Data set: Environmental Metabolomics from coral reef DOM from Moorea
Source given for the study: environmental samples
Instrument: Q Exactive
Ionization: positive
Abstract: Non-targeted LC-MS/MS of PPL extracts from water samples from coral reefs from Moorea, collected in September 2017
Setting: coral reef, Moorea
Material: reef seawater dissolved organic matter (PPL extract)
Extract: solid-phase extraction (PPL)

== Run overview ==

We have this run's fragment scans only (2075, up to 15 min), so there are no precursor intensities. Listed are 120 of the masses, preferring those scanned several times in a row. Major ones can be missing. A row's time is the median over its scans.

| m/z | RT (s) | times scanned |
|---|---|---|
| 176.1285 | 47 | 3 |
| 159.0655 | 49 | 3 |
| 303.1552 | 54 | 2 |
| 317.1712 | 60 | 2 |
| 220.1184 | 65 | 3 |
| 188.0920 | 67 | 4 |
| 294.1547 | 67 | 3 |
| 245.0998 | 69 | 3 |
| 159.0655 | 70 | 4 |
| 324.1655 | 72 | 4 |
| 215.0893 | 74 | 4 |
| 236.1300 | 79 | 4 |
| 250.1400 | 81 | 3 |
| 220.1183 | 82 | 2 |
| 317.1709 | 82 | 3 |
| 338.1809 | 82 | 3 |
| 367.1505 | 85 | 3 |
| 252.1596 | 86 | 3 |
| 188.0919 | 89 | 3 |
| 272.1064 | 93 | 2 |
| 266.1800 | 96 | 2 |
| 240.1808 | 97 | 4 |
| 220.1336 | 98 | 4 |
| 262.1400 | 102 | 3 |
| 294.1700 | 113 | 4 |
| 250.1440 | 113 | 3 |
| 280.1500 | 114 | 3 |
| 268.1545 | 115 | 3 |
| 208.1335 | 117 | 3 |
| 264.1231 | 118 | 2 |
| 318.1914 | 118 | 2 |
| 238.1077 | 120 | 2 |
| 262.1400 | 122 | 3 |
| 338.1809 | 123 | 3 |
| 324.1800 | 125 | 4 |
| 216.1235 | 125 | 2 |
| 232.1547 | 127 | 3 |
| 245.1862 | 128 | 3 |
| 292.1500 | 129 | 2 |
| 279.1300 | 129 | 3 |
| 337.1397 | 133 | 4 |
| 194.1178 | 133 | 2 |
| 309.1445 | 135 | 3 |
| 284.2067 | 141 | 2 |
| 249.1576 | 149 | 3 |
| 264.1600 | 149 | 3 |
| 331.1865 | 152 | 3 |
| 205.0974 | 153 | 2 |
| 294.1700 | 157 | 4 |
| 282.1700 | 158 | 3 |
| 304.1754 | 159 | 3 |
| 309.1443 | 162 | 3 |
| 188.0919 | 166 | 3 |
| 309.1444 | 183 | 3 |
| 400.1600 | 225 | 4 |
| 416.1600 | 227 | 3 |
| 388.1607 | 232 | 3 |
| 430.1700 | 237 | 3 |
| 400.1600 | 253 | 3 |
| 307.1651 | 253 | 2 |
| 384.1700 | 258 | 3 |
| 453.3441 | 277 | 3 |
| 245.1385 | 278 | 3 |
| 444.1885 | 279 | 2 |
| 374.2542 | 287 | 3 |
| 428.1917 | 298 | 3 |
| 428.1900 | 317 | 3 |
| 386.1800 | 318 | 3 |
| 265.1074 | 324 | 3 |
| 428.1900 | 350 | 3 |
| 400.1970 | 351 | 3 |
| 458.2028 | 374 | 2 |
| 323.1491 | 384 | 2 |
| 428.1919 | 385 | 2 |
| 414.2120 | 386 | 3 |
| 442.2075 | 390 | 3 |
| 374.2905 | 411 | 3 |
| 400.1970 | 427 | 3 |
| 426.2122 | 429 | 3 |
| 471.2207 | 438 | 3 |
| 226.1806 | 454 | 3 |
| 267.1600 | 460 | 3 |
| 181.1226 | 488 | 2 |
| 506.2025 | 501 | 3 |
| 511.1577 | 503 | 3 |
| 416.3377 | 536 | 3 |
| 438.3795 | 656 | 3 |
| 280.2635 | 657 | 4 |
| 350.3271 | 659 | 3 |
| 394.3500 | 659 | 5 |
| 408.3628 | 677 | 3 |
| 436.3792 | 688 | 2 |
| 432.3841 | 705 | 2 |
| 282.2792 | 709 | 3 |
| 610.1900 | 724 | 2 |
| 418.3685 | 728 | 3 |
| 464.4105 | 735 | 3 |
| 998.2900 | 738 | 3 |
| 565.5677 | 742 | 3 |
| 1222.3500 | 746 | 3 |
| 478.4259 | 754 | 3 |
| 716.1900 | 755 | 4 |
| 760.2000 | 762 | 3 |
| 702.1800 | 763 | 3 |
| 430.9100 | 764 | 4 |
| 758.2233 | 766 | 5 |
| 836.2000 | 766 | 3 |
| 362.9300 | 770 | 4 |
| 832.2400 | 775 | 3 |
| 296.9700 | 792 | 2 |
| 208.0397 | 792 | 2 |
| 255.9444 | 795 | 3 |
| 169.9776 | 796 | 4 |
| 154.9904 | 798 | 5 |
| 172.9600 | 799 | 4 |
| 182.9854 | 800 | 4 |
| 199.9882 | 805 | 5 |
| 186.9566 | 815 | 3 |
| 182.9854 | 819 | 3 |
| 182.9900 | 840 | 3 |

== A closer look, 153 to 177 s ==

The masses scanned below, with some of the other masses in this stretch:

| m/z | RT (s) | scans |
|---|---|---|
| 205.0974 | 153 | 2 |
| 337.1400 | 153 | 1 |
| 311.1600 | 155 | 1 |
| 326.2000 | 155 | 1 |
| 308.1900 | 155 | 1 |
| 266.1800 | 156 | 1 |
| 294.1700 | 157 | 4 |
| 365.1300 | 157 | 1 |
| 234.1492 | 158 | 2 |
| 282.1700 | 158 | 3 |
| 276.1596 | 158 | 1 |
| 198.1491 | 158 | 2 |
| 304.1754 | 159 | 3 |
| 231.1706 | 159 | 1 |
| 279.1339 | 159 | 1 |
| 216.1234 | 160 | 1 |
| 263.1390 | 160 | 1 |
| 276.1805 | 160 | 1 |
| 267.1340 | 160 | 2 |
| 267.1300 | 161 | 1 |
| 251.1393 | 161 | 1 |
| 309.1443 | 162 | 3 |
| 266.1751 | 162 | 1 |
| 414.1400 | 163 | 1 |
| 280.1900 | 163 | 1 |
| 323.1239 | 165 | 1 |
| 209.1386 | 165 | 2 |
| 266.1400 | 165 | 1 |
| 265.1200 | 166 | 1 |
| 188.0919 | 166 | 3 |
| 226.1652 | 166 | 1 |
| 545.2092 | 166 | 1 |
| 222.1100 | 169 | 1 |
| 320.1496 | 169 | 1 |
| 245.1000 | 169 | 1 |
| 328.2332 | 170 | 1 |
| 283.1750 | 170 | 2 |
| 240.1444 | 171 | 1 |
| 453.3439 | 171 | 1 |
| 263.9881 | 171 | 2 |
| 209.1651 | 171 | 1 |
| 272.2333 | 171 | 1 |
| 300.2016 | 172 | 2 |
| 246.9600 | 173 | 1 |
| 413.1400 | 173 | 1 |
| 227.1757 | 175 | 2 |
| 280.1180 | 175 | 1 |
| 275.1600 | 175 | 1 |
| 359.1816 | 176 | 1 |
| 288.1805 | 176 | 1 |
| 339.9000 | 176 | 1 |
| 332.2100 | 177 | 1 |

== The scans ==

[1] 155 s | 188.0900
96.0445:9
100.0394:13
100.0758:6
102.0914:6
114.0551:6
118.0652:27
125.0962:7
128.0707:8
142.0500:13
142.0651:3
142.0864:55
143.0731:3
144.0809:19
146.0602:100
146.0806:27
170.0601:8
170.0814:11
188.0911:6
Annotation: Ion C8H14NO4+, likely [M+H]+ of C8H13NO4; structure open.

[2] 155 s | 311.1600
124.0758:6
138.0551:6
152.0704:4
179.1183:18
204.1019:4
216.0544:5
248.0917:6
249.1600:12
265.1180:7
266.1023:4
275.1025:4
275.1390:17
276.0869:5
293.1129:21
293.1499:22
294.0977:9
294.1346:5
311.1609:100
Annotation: Tentative composition C15H23N2O5+.
Assigned peaks: 311.1609 = C15H23N2O5+ (precursor) | 294.1346 = C15H20NO5+ (NH3 lost) | 293.1499 = C15H21N2O4+ (H2O lost) | 275.1390 = C15H19N2O3+ (2 H2O lost) | 266.1023 = C13H16NO5+ (C2H7N lost) | 265.1180 = C13H17N2O4+ (C2H6O lost) | 249.1600 = C14H21N2O2+ (CH2O3 lost) | 248.0917 = C13H14NO4+ | 204.1019 = C12H14NO2+ (C3H9NO3 lost) | 179.1183 = C10H15N2O+ (C5H8O4 lost) | 152.0704 = C8H10NO2+ (C7H13NO3 lost) | 138.0551 = C7H8NO2+ (C8H15NO3 lost) | 124.0758 = C7H10NO+ (C8H13NO4 lost)

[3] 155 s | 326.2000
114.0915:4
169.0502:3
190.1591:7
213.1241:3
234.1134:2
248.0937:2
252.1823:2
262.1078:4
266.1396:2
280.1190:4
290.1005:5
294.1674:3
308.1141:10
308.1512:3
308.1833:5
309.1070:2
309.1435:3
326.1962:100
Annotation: By mass alone: 114.0915 C6H12NO+.

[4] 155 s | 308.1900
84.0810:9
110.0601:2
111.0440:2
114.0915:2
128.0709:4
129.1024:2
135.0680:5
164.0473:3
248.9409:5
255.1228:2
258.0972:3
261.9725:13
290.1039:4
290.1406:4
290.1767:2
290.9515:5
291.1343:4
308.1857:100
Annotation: By mass alone: 114.0915 C6H12NO+, 84.0810 C5H10N+. Often a marker: 84.0810 (lysine or pipecolate immonium); isomers are possible.

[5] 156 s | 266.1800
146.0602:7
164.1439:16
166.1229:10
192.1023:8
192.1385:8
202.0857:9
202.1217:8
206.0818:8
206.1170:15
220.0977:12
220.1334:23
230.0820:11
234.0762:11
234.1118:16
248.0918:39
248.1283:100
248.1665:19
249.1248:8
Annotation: Not annotated.

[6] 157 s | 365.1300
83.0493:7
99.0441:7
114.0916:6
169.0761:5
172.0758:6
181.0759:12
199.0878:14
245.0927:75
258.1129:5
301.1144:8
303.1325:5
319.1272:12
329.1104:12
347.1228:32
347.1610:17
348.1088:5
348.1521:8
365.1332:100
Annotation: Reads as metal adduct ion.

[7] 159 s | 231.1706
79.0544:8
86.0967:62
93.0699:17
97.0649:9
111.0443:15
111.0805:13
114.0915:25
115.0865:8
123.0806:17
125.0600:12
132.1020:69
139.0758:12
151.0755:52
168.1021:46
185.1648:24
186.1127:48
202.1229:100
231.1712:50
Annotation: Ion C11H23N2O3+, likely [M+H]+ of C11H22N2O3; structure open. Likely class: Carboxylic acids and derivatives.
Assigned peaks: 231.1712 = C11H23N2O3+ (precursor) | 186.1127 = C9H16NO3+ (C2H7N lost) | 185.1648 = C10H21N2O+ (CH2O2 lost) | 168.1021 = C9H14NO2+ | 139.0758 = C8H11O2+ | 132.1020 = C6H14NO2+ (C5H9NO lost) | 125.0600 = C7H9O2+ | 123.0806 = C8H11O+ | 115.0865 = C5H11N2O+ (C6H12O2 lost) | 114.0915 = C6H12NO+ (C5H11NO2 lost) | 111.0805 = C7H11O+ (C4H12N2O2 lost) | 111.0443 = C6H7O2+ | 97.0649 = C6H9O+ (C5H14N2O2 lost) | 93.0699 = C7H9+ | 86.0967 = C5H12N+ (C6H11NO3 lost) | 79.0544 = C6H7+

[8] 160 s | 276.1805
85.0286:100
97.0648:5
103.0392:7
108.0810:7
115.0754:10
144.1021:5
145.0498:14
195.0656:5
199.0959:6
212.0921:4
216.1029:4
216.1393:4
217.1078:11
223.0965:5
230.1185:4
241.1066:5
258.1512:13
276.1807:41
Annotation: Fragments are those of a acylcarnitine. Mass fits CAR 6:0;O, C13H25NO5, as [M+H]+.
Assigned peaks: 276.1807 = C13H26NO5+ (precursor) | 217.1078 = C10H17O5+ (C3H9N lost) | 199.0959 = C10H15O4+ | 145.0498 = C6H9O4+ (C7H17NO lost) | 144.1021 = C7H14NO2+ (C6H12O3 lost) | 115.0754 = C6H11O2+ (C7H15NO3 lost) | 108.0810 = C7H10N+ | 103.0392 = C4H7O3+ (C9H19NO2 lost) | 97.0648 = C6H9O+ (C7H17NO4 lost) | 85.0286 = C4H5O2+ (C9H21NO3 lost)

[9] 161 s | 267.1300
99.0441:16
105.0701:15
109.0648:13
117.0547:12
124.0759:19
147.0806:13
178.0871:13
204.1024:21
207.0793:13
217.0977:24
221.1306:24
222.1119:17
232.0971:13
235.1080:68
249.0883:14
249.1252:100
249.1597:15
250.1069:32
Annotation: By mass alone: 124.0759 C7H10NO+, 117.0547 C5H9O3+, 109.0648 C7H9O+, 99.0441 C5H7O2+.

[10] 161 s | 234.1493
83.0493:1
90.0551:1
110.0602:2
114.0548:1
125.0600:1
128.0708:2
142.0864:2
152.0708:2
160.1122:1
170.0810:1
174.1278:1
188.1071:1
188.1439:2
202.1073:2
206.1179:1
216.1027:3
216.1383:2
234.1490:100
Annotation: The ion is C14H20NO2+.
Assigned peaks: 234.1490 = C14H20NO2+ (precursor) | 216.1383 = C14H18NO+ (H2O lost) | 206.1179 = C12H16NO2+ (C2H4 lost) | 188.1439 = C13H18N+ (CH2O2 lost) | 188.1071 = C12H14NO+ (C2H6O lost) | 174.1278 = C12H16N+ (C2H4O2 lost) | 160.1122 = C11H14N+ (C3H6O2 lost) | 152.0708 = C8H10NO2+ (C6H10 lost) | 142.0864 = C7H12NO2+ (C7H8 lost) | 128.0708 = C6H10NO2+ (C8H10 lost) | 125.0600 = C7H9O2+ (C7H11N lost) | 114.0548 = C5H8NO2+ (C9H12 lost) | 110.0602 = C6H8NO+ (C8H12O lost) | 90.0551 = C3H8NO2+ (C11H12 lost) | 83.0493 = C5H7O+ (C9H13NO lost)

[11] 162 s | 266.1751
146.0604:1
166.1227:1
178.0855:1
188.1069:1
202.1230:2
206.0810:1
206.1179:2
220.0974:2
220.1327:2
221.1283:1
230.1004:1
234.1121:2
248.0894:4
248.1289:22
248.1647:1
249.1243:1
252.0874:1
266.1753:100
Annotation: Tentative composition C15H24NO3+.

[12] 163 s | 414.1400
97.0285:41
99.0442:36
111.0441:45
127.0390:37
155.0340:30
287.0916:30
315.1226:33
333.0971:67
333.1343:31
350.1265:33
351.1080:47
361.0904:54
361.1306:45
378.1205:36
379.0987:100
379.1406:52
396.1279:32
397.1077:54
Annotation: The ion is C18H24NO10+.
Assigned peaks: 351.1080 = C17H19O8+ (CH5NO2 lost) | 333.0971 = C17H17O7+ | 287.0916 = C16H15O5+ | 155.0340 = C7H7O4+ | 127.0390 = C6H7O3+ | 111.0441 = C6H7O2+ | 99.0442 = C5H7O2+ | 97.0285 = C5H5O2+

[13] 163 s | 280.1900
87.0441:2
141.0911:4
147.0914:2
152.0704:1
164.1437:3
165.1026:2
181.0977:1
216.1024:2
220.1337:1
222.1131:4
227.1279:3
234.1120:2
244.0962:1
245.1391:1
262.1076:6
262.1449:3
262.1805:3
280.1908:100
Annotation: Tentative composition C16H26NO3+.

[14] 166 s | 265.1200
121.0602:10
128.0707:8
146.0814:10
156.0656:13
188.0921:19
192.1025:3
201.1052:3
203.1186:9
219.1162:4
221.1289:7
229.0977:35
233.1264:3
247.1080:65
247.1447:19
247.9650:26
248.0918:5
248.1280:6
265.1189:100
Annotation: Precursor loses 2 H2O to 229.0977, CO2 to 221.1289. By mass alone: 156.0656 C7H10NO3+, 146.0814 C6H12NO3+, 128.0707 C6H10NO2+.

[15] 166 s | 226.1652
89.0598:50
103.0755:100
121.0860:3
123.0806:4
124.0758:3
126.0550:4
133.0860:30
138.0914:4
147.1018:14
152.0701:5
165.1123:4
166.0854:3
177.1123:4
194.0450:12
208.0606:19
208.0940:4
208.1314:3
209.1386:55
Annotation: [M+NH4]+ of C9H20O5, probably COCCOCCOCCOCCO.
Assigned peaks: 209.1386 = C9H21O5+ (NH3 lost) | 165.1123 = C7H17O4+ (C2H7NO lost) | 147.1018 = C7H15O3+ | 133.0860 = C6H13O3+ | 103.0755 = C5H11O2+ | 89.0598 = C4H9O2+
Structure candidates for C9H20O5 [M+NH4]+, most likely first: COCCOCCOCCOCCO, p=0.70 | other, p=0.30

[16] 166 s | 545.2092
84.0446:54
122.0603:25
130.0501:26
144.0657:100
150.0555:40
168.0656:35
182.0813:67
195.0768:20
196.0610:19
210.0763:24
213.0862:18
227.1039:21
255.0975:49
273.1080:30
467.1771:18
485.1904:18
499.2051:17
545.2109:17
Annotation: Tentative composition C22H33N4O12+.
Assigned peaks: 545.2109 = C22H33N4O12+ (precursor) | 499.2051 = C21H31N4O10+ (CH2O2 lost) | 467.1771 = C20H27N4O9+ (C2H6O3 lost) | 273.1080 = C11H17N2O6+ | 255.0975 = C11H15N2O5+ | 210.0763 = C10H12NO4+ | 196.0610 = C9H10NO4+ | 195.0768 = C9H11N2O3+ | 182.0813 = C9H12NO3+ | 168.0656 = C8H10NO3+ | 150.0555 = C8H8NO2+ | 144.0657 = C6H10NO3+ | 130.0501 = C5H8NO3+ | 122.0603 = C7H8NO+ | 84.0446 = C4H6NO+

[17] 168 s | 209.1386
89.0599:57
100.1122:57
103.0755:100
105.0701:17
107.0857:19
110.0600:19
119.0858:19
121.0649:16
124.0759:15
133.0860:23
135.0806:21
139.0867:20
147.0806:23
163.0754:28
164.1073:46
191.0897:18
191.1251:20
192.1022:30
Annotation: Appears at about the same time as scan 15, and together they fit one molecule, C9H20O5, as [M+NH4]+ there and [M+H]+ here. That would make the ion C9H21O5+.

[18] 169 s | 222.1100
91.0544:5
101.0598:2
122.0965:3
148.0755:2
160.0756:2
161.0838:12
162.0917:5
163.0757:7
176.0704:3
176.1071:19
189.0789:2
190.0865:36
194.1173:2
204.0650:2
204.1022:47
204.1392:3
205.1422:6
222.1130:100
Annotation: Ion C12H16NO3+, likely [M+H]+ of C12H15NO3; structure open.
Assigned peaks: 222.1130 = C12H16NO3+ (precursor) | 204.1022 = C12H14NO2+ (H2O lost) | 194.1173 = C11H16NO2+ (CO lost) | 190.0865 = C11H12NO2+ (CH4O lost) | 176.1071 = C11H14NO+ (CH2O2 lost) | 176.0704 = C10H10NO2+ (C2H6O lost) | 163.0757 = C10H11O2+ (C2H5NO lost) | 162.0917 = C10H12NO+ (C2H4O2 lost) | 161.0838 = C10H11NO+• | 148.0755 = C9H10NO+ (C3H6O2 lost) | 122.0965 = C8H12N+ (C4H4O3 lost) | 91.0544 = C7H7+ (C5H9NO3 lost)

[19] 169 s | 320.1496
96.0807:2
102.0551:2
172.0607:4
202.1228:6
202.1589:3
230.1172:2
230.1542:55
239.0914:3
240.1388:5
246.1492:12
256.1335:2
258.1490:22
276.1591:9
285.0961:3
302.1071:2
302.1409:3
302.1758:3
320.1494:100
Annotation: Ion C17H22NO5+, likely [M+H]+ of C17H21NO5; structure open.
Assigned peaks: 320.1494 = C17H22NO5+ (precursor) | 276.1591 = C16H22NO3+ (CO2 lost) | 258.1490 = C16H20NO2+ (CH2O3 lost) | 256.1335 = C16H18NO2+ (CH2O2 + H2O lost) | 246.1492 = C15H20NO2+ (C2H2O3 lost) | 240.1388 = C16H18NO+ (CH4O4 lost) | 239.0914 = C12H15O5+ (C5H7N lost) | 230.1542 = C15H20NO+ (C2H2O4 lost) | 230.1172 = C14H16NO2+ (C3H6O3 lost) | 202.1589 = C14H20N+ (C3H2O5 lost) | 202.1228 = C13H16NO+ (C4H6O4 lost) | 172.0607 = C7H10NO4+ (C10H12O lost) | 102.0551 = C4H8NO2+

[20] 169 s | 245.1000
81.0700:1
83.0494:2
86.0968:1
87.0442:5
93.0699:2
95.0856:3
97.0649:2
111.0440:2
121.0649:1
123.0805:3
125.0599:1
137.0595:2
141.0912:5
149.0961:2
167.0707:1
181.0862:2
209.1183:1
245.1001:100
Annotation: By mass alone: 121.0649 C8H9O+, 111.0440 C6H7O2+, 95.0856 C7H11+, 93.0699 C7H9+, 87.0442 C4H7O2+, 86.0968 C5H12N+, 83.0494 C5H7O+, 81.0700 C6H9+. Often a marker: 86.0968 (leucine or isoleucine immonium); isomers are possible.

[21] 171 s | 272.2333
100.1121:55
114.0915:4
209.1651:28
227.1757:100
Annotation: Formula candidates: C14H30N3O2+, score 0.86. If right, neutral C14H29N3O2, [M+H]+. Assuming C14H30N3O2+: fragments: 227.1757 C12H23N2O2+, 209.1651 C12H21N2O+, 100.1121 C6H14N+. Precursor loses C2H7N to 227.1757.

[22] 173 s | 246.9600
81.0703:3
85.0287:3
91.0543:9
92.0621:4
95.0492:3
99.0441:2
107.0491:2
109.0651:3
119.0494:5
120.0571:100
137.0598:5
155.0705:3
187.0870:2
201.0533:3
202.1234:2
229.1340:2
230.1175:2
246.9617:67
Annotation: Formula candidates: C8H8BrO4+, score 0.48.

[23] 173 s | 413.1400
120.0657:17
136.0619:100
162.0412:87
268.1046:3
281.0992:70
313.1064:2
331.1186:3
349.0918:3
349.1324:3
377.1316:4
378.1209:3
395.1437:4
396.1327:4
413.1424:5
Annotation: [M+H]+ of C15H20N6O8, probably N6-Threonylcarbamoyladenosine, CC(O)C(NC(=O)Nc1ncnc2c1ncn2C1OC(CO)C(O)C1O)C(=O)O. Likely class: Purine nucleosides.
Assigned peaks: 413.1424 = C15H21N6O8+ (precursor) | 281.0992 = C10H13N6O4+ (C5H8O4 lost) | 162.0412 = C6H4N5O+ | 136.0619 = C5H6N5+ protonated adenine | 120.0657 = C4H10NO3+
Structure candidates for C15H20N6O8 [M+H]+, most likely first: N6-Threonylcarbamoyladenosine, CC(O)C(NC(=O)Nc1ncnc2c1ncn2C1OC(CO)C(O)C1O)C(=O)O, p=0.75 | other, p=0.25

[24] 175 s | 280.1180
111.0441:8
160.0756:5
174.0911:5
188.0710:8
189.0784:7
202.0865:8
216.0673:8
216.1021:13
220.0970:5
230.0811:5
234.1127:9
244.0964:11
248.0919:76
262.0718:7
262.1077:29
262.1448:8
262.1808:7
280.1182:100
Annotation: The ion is C14H18NO5+.
Assigned peaks: 280.1182 = C14H18NO5+ (precursor) | 262.1077 = C14H16NO4+ (H2O lost) | 248.0919 = C13H14NO4+ (CH4O lost) | 244.0964 = C14H14NO3+ (2 H2O lost) | 234.1127 = C13H16NO3+ (CH2O2 lost) | 230.0811 = C13H12NO3+ | 220.0970 = C12H14NO3+ (C2H4O2 lost) | 216.1021 = C13H14NO2+ (CH2O2 + H2O lost) | 202.0865 = C12H12NO2+ (C2H6O3 lost) | 188.0710 = C11H10NO2+ (C3H8O3 lost) | 174.0911 = C11H12NO+ (C3H6O4 lost) | 160.0756 = C10H10NO+ (C4H8O4 lost) | 111.0441 = C6H7O2+ (C8H11NO3 lost)

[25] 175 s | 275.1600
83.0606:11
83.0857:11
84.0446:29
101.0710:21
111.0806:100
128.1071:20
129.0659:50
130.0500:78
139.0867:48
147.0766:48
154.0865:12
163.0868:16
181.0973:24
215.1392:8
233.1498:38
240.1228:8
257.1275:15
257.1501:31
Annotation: Ion C12H23N2O5+, likely [M+H]+ of C12H22N2O5; structure open. Likely class: Carboxylic acids and derivatives.
Assigned peaks: 257.1501 = C12H21N2O4+ (H2O lost) | 240.1228 = C12H18NO4+ (H2O + NH3 lost) | 233.1498 = C10H21N2O4+ (C2H2O lost) | 215.1392 = C10H19N2O3+ (C2H4O2 lost) | 181.0973 = C9H13N2O2+ | 163.0868 = C9H11N2O+ | 154.0865 = C8H12NO2+ (C4H11NO3 lost) | 147.0766 = C5H11N2O3+ (C7H12O2 lost) | 139.0867 = C7H11N2O+ (C5H12O4 lost) | 130.0500 = C5H8NO3+ (C7H15NO2 lost) | 129.0659 = C5H9N2O2+ (C7H14O3 lost) | 128.1071 = C7H14NO+ (C5H9NO4 lost) | 111.0806 = C7H11O+ (C5H12N2O4 lost) | 101.0710 = C4H9N2O+ (C8H14O4 lost) | 84.0446 = C4H6NO+ (C8H17NO4 lost) | 83.0857 = C6H11+ (C6H12N2O5 lost) | 83.0606 = C4H7N2+ (C8H16O5 lost)

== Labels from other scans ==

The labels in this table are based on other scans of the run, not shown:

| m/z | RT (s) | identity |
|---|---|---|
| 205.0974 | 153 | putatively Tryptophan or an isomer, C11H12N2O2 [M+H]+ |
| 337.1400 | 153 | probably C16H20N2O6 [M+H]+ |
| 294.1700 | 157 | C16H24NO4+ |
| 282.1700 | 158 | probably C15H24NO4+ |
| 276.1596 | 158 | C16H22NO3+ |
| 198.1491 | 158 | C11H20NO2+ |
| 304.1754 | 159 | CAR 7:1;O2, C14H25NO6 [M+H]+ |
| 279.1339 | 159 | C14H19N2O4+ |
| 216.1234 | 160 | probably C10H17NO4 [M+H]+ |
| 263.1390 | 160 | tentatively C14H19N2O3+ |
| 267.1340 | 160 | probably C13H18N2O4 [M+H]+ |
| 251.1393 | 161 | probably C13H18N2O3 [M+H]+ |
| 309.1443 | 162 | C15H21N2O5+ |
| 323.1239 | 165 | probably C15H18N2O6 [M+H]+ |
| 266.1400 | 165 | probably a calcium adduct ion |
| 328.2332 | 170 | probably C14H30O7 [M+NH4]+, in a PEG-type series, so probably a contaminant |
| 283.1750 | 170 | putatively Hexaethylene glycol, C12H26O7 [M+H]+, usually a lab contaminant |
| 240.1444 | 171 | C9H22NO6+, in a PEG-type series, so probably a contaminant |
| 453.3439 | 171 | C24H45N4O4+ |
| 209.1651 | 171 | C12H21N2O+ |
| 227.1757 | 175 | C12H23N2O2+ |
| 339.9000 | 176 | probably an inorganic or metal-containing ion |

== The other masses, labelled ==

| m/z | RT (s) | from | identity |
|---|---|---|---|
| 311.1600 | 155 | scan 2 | tentatively C15H23N2O5+ |
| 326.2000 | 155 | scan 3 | unknown |
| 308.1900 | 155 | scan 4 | unknown |
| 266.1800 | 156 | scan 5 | unknown |
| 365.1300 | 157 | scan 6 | probably a metal adduct ion |
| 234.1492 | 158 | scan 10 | C14H20NO2+ |
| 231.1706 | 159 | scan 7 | probably C11H22N2O3 [M+H]+ |
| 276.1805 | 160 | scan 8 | CAR 6:0;O, C13H25NO5 [M+H]+ |
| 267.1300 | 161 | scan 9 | unknown |
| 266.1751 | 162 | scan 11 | tentatively C15H24NO3+ |
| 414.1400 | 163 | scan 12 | C18H24NO10+ |
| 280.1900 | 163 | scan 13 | tentatively C16H26NO3+ |
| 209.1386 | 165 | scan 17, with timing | probably [M+H]+ of the molecule that gives 226.1652 (likely COCCOCCOCCOCCO), usually a lab contaminant |
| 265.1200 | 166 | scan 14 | unknown |
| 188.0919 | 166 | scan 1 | probably C8H13NO4 [M+H]+ |
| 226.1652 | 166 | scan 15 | likely COCCOCCOCCOCCO, C9H20O5 [M+NH4]+, usually a lab contaminant |
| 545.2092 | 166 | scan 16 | tentatively C22H33N4O12+ |
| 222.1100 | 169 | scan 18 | probably C12H15NO3 [M+H]+ |
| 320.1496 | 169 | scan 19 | probably C17H21NO5 [M+H]+ |
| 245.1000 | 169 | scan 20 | unknown |
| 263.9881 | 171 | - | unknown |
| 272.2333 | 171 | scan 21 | unknown |
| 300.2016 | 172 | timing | probably [M+NH4]+ of the molecule that gives 283.1750 (putatively Hexaethylene glycol), usually a lab contaminant |
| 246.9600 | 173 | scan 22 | unknown |
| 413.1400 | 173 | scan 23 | likely N6-Threonylcarbamoyladenosine, C15H20N6O8 [M+H]+ |
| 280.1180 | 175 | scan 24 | C14H18NO5+ |
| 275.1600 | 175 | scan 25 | probably C12H22N2O5 [M+H]+ |
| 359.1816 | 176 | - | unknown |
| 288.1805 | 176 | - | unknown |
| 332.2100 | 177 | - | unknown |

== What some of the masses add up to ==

- At 166 s, 2 masses probably come from one molecule, likely COCCOCCOCCOCCO (C9H20O5), usually a lab contaminant: 226.1652 [M+NH4]+ and 209.1386 [M+H]+.
- At 170 s, 2 masses probably come from one molecule, putatively Hexaethylene glycol (C12H26O7), usually a lab contaminant: 283.1750 [M+H]+ and 300.2016 [M+NH4]+.